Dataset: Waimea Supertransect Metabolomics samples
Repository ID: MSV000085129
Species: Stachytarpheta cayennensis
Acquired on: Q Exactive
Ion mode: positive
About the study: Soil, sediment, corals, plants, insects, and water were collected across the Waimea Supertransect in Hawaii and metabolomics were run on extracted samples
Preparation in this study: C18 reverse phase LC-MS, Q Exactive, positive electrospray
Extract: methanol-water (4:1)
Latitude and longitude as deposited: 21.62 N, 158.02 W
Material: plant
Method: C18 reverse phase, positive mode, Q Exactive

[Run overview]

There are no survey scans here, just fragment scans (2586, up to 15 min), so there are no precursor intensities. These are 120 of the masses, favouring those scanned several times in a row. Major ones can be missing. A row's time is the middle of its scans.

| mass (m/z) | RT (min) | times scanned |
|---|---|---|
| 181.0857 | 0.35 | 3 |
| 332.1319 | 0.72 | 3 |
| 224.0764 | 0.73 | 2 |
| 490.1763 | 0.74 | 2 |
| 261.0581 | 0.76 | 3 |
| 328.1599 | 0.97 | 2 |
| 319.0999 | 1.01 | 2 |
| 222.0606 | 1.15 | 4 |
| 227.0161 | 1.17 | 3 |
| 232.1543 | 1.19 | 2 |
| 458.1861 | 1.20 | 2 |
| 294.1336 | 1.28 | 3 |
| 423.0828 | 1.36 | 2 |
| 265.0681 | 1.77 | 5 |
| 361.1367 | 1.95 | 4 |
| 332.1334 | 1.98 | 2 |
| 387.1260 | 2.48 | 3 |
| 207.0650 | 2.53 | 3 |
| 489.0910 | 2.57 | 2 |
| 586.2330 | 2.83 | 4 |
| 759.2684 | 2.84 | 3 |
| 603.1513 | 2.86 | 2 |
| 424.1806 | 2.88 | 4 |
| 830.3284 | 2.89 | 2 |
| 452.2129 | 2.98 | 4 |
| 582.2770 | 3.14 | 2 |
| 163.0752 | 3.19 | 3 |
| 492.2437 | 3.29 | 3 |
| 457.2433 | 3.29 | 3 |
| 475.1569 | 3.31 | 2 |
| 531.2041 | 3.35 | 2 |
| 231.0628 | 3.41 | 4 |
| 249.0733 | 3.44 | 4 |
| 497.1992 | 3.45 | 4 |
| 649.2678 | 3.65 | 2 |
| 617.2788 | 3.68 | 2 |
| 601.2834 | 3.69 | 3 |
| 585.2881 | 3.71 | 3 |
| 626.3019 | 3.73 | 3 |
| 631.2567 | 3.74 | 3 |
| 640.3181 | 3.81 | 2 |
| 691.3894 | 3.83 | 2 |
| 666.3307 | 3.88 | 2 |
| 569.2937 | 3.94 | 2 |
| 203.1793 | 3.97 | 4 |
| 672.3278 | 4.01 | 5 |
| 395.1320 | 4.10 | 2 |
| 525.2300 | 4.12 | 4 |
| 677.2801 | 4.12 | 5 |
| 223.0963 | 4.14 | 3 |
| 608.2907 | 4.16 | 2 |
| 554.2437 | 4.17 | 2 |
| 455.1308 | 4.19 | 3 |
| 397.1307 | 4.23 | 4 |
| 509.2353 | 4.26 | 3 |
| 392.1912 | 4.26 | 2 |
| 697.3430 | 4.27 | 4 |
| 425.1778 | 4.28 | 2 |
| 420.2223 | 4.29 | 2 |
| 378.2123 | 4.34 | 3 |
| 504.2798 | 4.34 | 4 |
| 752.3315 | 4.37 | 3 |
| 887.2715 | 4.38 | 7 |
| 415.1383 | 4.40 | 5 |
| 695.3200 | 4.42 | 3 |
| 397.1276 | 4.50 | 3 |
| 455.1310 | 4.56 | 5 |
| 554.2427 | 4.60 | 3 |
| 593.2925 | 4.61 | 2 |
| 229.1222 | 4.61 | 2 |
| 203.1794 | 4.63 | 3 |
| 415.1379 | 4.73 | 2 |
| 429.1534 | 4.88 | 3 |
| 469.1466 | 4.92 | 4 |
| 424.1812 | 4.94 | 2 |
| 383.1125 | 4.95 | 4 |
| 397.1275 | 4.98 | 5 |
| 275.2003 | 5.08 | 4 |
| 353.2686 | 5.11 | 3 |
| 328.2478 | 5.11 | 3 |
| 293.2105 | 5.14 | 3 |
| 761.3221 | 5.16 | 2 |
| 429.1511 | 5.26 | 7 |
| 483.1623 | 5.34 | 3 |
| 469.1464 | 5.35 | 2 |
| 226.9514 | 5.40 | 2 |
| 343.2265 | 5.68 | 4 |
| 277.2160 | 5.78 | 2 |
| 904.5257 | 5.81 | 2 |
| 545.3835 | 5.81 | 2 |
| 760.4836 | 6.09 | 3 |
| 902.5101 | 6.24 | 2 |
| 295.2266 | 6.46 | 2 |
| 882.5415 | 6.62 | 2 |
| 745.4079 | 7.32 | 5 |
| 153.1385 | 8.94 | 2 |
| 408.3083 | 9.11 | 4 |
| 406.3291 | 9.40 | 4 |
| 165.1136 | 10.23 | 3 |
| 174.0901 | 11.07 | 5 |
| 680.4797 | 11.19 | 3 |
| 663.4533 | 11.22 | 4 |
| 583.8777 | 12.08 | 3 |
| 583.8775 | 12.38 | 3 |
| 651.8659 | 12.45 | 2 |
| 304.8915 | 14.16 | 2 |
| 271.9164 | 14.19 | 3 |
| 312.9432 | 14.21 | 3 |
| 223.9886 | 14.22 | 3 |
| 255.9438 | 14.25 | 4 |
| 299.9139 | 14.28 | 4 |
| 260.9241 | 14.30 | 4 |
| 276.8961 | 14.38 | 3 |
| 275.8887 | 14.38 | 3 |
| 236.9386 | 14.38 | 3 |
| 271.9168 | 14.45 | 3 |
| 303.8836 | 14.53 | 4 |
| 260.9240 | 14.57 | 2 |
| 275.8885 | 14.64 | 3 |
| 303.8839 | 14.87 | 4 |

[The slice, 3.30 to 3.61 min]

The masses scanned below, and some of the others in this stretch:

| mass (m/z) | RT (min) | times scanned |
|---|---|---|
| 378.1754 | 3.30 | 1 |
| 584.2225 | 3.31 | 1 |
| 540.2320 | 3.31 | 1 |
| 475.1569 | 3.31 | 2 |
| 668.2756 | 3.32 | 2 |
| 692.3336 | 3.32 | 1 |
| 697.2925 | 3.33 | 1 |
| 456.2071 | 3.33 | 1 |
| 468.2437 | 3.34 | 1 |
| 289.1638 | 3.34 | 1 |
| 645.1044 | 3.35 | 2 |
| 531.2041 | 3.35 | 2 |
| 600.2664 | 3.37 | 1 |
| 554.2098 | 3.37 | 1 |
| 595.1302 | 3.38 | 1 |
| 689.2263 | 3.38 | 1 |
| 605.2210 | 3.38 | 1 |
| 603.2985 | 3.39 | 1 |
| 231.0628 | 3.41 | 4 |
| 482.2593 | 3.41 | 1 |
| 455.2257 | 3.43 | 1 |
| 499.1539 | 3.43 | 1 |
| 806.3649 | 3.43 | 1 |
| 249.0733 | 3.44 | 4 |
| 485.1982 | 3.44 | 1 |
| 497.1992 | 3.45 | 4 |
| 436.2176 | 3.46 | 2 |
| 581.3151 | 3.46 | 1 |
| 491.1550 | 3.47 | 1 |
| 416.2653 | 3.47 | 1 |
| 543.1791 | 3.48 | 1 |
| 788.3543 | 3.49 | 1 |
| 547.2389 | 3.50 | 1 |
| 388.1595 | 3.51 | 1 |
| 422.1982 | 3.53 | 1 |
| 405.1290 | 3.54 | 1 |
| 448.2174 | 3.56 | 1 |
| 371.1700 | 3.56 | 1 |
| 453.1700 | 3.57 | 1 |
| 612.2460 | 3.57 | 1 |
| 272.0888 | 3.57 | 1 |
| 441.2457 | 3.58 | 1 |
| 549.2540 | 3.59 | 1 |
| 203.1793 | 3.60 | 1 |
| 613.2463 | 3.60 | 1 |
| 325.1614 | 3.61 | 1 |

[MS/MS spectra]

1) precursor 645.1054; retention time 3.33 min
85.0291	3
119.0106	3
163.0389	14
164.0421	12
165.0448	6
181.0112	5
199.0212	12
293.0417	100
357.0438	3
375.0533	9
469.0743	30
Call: Tentatively O=C(O)C1OC(Oc2cc3oc(-c4ccccc4)cc(=O)c3c(O)c2OC2OC(C(=O)O)C(O)C(O)C2O)C(O)C(O)C1O or a related isomer (C27H26O17, [M+Na]+).
Peaks: 163.0389 C9H7O3+; 181.0112 C6H6NaO5+; 199.0212 C6H8NaO6+; 293.0417 C15H10NaO5+; 375.0533 C12H16NaO12+; 469.0743 C21H18NaO11+

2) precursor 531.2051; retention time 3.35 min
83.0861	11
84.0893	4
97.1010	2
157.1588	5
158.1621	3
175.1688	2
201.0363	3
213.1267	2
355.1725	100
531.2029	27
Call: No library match. No confident formula. Mass differences fit C6H8O6 to 355.1725. Small ions: 83.0861 C6H11+.

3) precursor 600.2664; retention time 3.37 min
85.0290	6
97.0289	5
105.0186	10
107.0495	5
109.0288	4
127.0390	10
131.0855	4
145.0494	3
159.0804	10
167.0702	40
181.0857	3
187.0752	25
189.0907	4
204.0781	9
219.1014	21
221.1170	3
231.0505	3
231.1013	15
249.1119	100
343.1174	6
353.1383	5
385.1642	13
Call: Likely formula C28H38O13 ([M+NH4]+, ion C28H42NO13+).
Peaks: 85.0290 C4H5O2+; 97.0289 C5H5O2+; 105.0186 C3H5O4+; 107.0495 C7H7O+; 127.0390 C6H7O3+; 159.0804 C11H11O+; 167.0702 C9H11O3+; 187.0752 C12H11O2+; 189.0907 C12H13O2+; 219.1014 C13H15O3+; 231.1013 C14H15O3+; 249.1119 C14H17O4+

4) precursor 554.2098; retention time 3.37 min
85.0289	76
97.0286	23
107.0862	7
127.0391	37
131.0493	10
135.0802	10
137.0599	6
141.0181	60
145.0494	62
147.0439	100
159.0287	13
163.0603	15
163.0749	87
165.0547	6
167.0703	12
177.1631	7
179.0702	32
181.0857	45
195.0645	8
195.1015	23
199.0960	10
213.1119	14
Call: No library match. No confident formula. Small ions: 163.0603 C6H11O5+, 137.0599 C8H9O2+, 135.0802 C9H11O+, 127.0391 C6H7O3+, 107.0862 C8H11+, 97.0286 C5H5O2+, 85.0289 C4H5O2+.

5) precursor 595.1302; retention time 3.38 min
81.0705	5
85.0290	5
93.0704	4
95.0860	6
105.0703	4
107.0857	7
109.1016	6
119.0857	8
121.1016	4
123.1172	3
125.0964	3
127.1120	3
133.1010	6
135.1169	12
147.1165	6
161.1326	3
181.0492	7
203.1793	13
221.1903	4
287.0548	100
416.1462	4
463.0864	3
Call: Likely formula C26H26O16 ([M+H]+, ion C26H27O16+).
Peaks: 81.0705 C6H9+; 85.0290 C4H5O2+; 93.0704 C7H9+; 95.0860 C7H11+; 107.0857 C8H11+; 109.1016 C8H13+; 119.0857 C9H11+; 121.1016 C9H13+; 133.1010 C10H13+; 135.1169 C10H15+; 147.1165 C11H15+; 181.0492 C9H9O4+; 287.0548 C15H11O6+

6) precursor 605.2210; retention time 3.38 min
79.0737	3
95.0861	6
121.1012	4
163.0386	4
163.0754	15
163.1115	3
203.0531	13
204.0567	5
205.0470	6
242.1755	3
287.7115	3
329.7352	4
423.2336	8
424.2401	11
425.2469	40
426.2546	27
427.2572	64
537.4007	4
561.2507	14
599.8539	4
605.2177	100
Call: Elutes with scan 3, and the two masses fit one molecule, C28H38O13, as [M+NH4]+ there and [M+Na]+ here. So this ion is probably C28H38NaO13+.

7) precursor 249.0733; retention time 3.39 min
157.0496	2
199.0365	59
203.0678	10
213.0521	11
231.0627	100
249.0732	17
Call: Tentatively Genipin, COC(=O)C1=COC(O)C2C(CO)=CCC12 (C11H14O5, [M+Na]+).
Candidates for C11H14O5 [M+Na]+, with the chance of each: Genipin, COC(=O)C1=COC(O)C2C(CO)=CCC12 (0.58); COC(=O)C1=C2CCC(C)=C2C(O)OC1O (0.07); other (0.35)
Peaks: 203.0678 C10H12NaO3+ loss of CH2O2; 231.0627 C11H12NaO4+ loss of H2O; 249.0732 C11H14NaO5+ precursor

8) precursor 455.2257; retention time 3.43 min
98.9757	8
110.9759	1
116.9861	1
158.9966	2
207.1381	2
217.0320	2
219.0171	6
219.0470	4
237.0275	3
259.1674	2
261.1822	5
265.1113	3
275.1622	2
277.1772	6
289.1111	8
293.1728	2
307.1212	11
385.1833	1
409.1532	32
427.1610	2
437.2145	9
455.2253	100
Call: Best ion formula, uncertain: C21H36NaO9+.

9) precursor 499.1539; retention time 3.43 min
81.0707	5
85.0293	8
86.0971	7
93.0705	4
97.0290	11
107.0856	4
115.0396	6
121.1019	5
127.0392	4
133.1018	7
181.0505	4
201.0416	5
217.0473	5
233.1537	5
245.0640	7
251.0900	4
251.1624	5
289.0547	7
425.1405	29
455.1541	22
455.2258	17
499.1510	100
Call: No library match. No confident formula. Small ions: 133.1018 C10H13+, 127.0392 C6H7O3+, 121.1019 C9H13+, 115.0396 C5H7O3+, 107.0856 C8H11+, 97.0290 C5H5O2+, 93.0705 C7H9+, 86.0971 C5H12N+.

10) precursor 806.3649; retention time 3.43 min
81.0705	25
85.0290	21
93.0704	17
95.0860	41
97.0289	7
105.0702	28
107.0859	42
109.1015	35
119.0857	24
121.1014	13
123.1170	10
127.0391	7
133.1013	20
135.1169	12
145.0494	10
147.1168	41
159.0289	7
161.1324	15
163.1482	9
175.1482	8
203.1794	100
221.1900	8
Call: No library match. No confident formula. Small ions: 163.1482 C12H19+, 161.1324 C12H17+, 159.0289 C6H7O5+, 147.1168 C11H15+, 135.1169 C10H15+, 133.1013 C10H13+, 127.0391 C6H7O3+, 123.1170 C9H15+, 121.1014 C9H13+, 119.0857 C9H11+, 109.1015 C8H13+, 107.0859 C8H11+, 105.0702 C8H9+, 97.0289 C5H5O2+, 95.0860 C7H11+, 93.0704 C7H9+, 85.0290 C4H5O2+, 81.0705 C6H9+.

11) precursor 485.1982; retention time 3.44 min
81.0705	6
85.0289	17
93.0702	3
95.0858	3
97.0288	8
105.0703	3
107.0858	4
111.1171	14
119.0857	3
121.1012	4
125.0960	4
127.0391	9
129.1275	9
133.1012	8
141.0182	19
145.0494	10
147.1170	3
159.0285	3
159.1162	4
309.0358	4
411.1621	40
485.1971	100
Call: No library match. Tentative formulas, best first: C21H34NaO11+, score 0.12. Small ions: 147.1170 C11H15+, 133.1012 C10H13+, 129.1275 C8H17O+, 127.0391 C6H7O3+, 125.0960 C8H13O+, 121.1012 C9H13+, 119.0857 C9H11+, 111.1171 C8H15+, 107.0858 C8H11+, 105.0703 C8H9+, 97.0288 C5H5O2+, 95.0858 C7H11+, 93.0702 C7H9+, 85.0289 C4H5O2+, 81.0705 C6H9+.

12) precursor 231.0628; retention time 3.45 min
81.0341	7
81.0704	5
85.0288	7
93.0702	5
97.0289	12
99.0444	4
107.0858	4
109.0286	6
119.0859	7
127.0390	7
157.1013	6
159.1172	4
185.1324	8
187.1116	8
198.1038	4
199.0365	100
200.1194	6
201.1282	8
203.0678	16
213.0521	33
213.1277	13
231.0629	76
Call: Likely formula C11H12O4 ([M+Na]+, ion C11H12NaO4+). This scan alone may not settle the call.
Peaks: 81.0341 C5H5O+; 81.0704 C6H9+; 85.0288 C4H5O2+; 93.0702 C7H9+; 97.0289 C5H5O2+; 99.0444 C5H7O2+; 107.0858 C8H11+; 109.0286 C6H5O2+; 119.0859 C9H11+; 127.0390 C6H7O3+; 199.0365 C10H8NaO3+ loss of CH4O; 203.0678 C10H12NaO3+ loss of CO; 213.0521 C11H10NaO3+ loss of H2O; 231.0629 C11H12NaO4+ precursor

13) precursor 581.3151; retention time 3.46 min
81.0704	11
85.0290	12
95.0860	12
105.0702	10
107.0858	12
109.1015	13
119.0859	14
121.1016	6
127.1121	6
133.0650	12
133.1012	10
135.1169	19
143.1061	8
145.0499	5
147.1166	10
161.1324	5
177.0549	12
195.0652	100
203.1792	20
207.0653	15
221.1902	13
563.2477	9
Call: Likely formula C27H48O13 ([M+H]+, ion C27H49O13+).
Peaks: 81.0704 C6H9+; 85.0290 C4H5O2+; 95.0860 C7H11+; 105.0702 C8H9+; 107.0858 C8H11+; 109.1015 C8H13+; 119.0859 C9H11+; 121.1016 C9H13+; 127.1121 C8H15O+; 133.0650 C9H9O+; 133.1012 C10H13+; 135.1169 C10H15+; 143.1061 C8H15O2+; 145.0499 C6H9O4+; 147.1166 C11H15+; 161.1324 C12H17+; 177.0549 C10H9O3+; 195.0652 C10H11O4+; 203.1792 C15H23+; 207.0653 C11H11O4+; 221.1902 C15H25O+

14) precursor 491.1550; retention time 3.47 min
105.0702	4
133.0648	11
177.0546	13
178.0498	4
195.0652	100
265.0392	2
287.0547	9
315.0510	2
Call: Best ion formula, uncertain: C24H27O11+.
Candidates for C24H26O11 [M+H]+, with the chance of each: COc1cc(C=CC(=O)OCC2OC(OC(C(=O)O)c3ccccc3)C(O)C(O)C2O)ccc1O (in silico) (0.13); COc1cc(C=CC(=O)OCC2OC(Oc3ccc(C=O)cc3OC)C(O)C(O)C2O)ccc1O (0.05); other (0.82)
Peaks: 133.0648 C9H9O+; 177.0546 C10H9O3+; 195.0652 C10H11O4+; 287.0547 C15H11O6+

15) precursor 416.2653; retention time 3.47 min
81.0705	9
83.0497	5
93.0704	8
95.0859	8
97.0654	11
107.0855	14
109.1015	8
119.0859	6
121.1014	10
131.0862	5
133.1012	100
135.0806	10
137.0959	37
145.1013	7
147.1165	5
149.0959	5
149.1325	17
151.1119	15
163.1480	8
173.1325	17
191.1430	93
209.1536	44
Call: Likely formula C21H34O7 ([M+NH4]+, ion C21H38NO7+).
Peaks: 81.0705 C6H9+; 83.0497 C5H7O+; 93.0704 C7H9+; 95.0859 C7H11+; 97.0654 C6H9O+; 107.0855 C8H11+; 109.1015 C8H13+; 119.0859 C9H11+; 121.1014 C9H13+; 131.0862 C10H11+; 133.1012 C10H13+; 135.0806 C9H11O+; 137.0959 C9H13O+; 145.1013 C11H13+; 147.1165 C11H15+; 149.0959 C10H13O+; 149.1325 C11H17+; 151.1119 C10H15O+; 163.1480 C12H19+; 173.1325 C13H17+; 191.1430 C13H19O+; 209.1536 C13H21O2+

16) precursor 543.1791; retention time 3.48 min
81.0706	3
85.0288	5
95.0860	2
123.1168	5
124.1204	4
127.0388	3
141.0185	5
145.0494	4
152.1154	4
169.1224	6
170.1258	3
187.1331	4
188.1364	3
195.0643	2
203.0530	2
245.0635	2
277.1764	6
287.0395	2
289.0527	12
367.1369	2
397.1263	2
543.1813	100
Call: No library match. No confident formula. Small ions: 169.1224 C10H17O2+, 141.0185 C6H5O4+, 127.0388 C6H7O3+, 123.1168 C9H15+, 95.0860 C7H11+, 85.0288 C4H5O2+.

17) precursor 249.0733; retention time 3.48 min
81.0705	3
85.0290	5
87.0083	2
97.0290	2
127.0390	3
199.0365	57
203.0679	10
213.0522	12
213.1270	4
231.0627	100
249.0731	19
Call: Tentatively Genipin, COC(=O)C1=COC(O)C2C(CO)=CCC12 (C11H14O5, [M+Na]+). Class: Prenol lipids.
Candidates for C11H14O5 [M+Na]+, with the chance of each: Genipin, COC(=O)C1=COC(O)C2C(CO)=CCC12 (0.58); COC(=O)C1=C2CCC(C)=C2C(O)OC1O (0.07); other (0.35)
Peaks: 85.0290 C4H5O2+; 203.0679 C10H12NaO3+ loss of CH2O2; 231.0627 C11H12NaO4+ loss of H2O; 249.0731 C11H14NaO5+ precursor

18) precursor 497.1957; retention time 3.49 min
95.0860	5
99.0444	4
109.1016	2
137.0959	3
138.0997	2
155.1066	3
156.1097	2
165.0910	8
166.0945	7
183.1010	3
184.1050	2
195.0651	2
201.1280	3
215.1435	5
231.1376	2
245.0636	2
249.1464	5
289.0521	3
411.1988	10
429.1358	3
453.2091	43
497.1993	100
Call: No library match. No confident formula. Small ions: 155.1066 C9H15O2+, 137.0959 C9H13O+, 99.0444 C5H7O2+, 95.0860 C7H11+.

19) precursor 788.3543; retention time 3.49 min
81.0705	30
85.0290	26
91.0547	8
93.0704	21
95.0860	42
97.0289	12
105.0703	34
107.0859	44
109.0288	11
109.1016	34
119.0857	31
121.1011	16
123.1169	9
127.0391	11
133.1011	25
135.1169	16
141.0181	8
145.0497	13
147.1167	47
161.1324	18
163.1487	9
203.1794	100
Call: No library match. No confident formula. Small ions: 163.1487 C12H19+, 161.1324 C12H17+, 147.1167 C11H15+, 145.0497 C6H9O4+, 135.1169 C10H15+, 133.1011 C10H13+, 127.0391 C6H7O3+, 123.1169 C9H15+, 121.1011 C9H13+, 119.0857 C9H11+, 109.1016 C8H13+, 109.0288 C6H5O2+, 107.0859 C8H11+, 105.0703 C8H9+, 97.0289 C5H5O2+, 95.0860 C7H11+, 93.0704 C7H9+, 91.0547 C7H7+, 85.0290 C4H5O2+, 81.0705 C6H9+.

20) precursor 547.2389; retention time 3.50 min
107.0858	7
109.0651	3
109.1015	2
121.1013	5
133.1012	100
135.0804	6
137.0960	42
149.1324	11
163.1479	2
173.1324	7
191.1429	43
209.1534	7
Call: Best ion formula, uncertain: C25H39O13+. Class: Fatty Acyls.
Peaks: 107.0858 C8H11+; 121.1013 C9H13+; 133.1012 C10H13+; 135.0804 C9H11O+; 137.0960 C9H13O+; 149.1324 C11H17+; 173.1324 C13H17+; 191.1429 C13H19O+; 209.1534 C13H21O2+

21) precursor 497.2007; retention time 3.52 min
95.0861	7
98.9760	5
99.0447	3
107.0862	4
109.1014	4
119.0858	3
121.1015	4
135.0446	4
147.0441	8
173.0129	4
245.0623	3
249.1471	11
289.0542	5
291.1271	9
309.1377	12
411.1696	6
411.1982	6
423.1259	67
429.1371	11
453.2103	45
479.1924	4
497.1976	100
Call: Best ion formula, uncertain: C22H34NaO11+. Another ion of the same compound would help confirm this.
Peaks: 95.0861 C7H11+; 99.0447 C5H7O2+; 107.0862 C8H11+; 109.1014 C8H13+; 119.0858 C9H11+; 121.1015 C9H13+; 135.0446 C8H7O2+; 147.0441 C9H7O2+; 249.1471 C13H22NaO3+; 289.0542 C9H14NaO9+; 411.1982 C19H32NaO8+ loss of C3H2O3; 423.1259 C18H24NaO10+ loss of C4H10O; 429.1371 C17H26NaO11+ loss of C5H8; 453.2103 C21H34NaO9+ loss of CO2; 497.1976 C22H34NaO11+ precursor

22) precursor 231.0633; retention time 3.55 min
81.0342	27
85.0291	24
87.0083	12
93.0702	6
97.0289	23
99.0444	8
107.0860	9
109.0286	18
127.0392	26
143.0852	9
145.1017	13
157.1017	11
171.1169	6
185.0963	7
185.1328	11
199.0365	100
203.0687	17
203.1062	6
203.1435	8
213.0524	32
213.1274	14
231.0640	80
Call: Likely formula C11H12O4 ([M+Na]+, ion C11H12NaO4+). This scan alone may not settle the call.
Peaks: 81.0342 C5H5O+; 85.0291 C4H5O2+; 87.0083 C3H3O3+; 93.0702 C7H9+; 97.0289 C5H5O2+; 99.0444 C5H7O2+; 107.0860 C8H11+; 109.0286 C6H5O2+; 127.0392 C6H7O3+; 199.0365 C10H8NaO3+ loss of CH4O; 203.0687 C10H12NaO3+ loss of CO; 213.0524 C11H10NaO3+ loss of H2O; 231.0640 C11H12NaO4+ precursor

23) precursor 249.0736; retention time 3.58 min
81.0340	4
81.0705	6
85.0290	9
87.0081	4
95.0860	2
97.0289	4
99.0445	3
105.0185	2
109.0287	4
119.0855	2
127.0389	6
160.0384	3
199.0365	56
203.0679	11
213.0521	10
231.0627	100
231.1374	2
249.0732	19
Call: Tentatively Genipin, COC(=O)C1=COC(O)C2C(CO)=CCC12 (C11H14O5, [M+Na]+).
Candidates for C11H14O5 [M+Na]+, with the chance of each: Genipin, COC(=O)C1=COC(O)C2C(CO)=CCC12 (0.57); COC(=O)C1=C2CCC(C)=C2C(O)OC1O (0.07); other (0.36)
Peaks: 81.0705 C6H9+; 85.0290 C4H5O2+; 87.0081 C3H3O3+; 109.0287 C6H5O2+; 127.0389 C6H7O3+; 203.0679 C10H12NaO3+ loss of CH2O2; 231.0627 C11H12NaO4+ loss of H2O; 249.0732 C11H14NaO5+ precursor

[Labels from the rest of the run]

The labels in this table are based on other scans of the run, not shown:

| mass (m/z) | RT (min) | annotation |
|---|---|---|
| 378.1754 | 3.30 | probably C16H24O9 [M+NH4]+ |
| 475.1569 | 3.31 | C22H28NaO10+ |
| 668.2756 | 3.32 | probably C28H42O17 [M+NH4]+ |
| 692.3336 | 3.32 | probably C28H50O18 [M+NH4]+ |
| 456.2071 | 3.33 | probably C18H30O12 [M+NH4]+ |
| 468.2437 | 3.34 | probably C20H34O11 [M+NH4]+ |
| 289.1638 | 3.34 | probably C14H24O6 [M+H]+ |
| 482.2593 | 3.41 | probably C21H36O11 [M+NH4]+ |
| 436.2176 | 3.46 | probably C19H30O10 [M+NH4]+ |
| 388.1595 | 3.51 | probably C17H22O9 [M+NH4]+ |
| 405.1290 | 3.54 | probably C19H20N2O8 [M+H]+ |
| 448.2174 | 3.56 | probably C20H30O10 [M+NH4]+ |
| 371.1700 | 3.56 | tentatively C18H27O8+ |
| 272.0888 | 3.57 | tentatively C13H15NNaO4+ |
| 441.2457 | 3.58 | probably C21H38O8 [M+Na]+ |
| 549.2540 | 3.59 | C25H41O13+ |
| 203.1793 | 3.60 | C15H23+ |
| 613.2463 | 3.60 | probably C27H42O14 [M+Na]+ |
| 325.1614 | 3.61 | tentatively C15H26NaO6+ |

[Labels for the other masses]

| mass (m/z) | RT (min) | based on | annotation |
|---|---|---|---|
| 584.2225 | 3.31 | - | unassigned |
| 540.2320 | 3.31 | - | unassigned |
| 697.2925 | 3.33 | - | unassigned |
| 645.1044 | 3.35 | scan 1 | tentatively O=C(O)C1OC(Oc2cc3oc(-c4ccccc4)cc(=O)c3c(O)c2OC2OC(C(=O)O)C(O)C(O)C2O)C(O)C(O)C1O or an isomer, C27H26O17 [M+Na]+ |
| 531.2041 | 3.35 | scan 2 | unassigned |
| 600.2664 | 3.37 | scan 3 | probably C28H38O13 [M+NH4]+ |
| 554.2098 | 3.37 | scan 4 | unassigned |
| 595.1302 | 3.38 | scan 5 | probably C26H26O16 [M+H]+ |
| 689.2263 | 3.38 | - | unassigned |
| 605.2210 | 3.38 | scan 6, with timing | probably [M+Na]+ of the molecule that gives 600.2664 (C28H38O13) |
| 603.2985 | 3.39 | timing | probably [M+Na]+ of the molecule that gives 581.3151 (C27H48O13) |
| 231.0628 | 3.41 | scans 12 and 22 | probably C11H12O4 [M+Na]+ |
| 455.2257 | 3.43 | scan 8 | tentatively C21H36NaO9+ |
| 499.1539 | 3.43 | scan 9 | unassigned |
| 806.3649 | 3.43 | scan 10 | unassigned |
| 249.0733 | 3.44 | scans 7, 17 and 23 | tentatively Genipin, C11H14O5 [M+Na]+ |
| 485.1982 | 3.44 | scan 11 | unassigned |
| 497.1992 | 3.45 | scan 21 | tentatively C22H34NaO11+ |
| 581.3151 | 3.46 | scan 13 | probably C27H48O13 [M+H]+ |
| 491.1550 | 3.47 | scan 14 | tentatively C24H27O11+ |
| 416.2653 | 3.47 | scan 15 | probably C21H34O7 [M+NH4]+ |
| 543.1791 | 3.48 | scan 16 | unassigned |
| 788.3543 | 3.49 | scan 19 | unassigned |
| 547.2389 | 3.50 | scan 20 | tentatively C25H39O13+ |
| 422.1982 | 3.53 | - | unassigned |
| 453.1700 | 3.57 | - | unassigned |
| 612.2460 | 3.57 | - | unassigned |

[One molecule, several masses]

- At 3.37 min, 2 masses probably come from one molecule, C28H38O13: 600.2664 [M+NH4]+ and 605.2210 [M+Na]+.
- At 3.46 min, 2 masses probably come from one molecule, C27H48O13: 581.3151 [M+H]+ and 603.2985 [M+Na]+.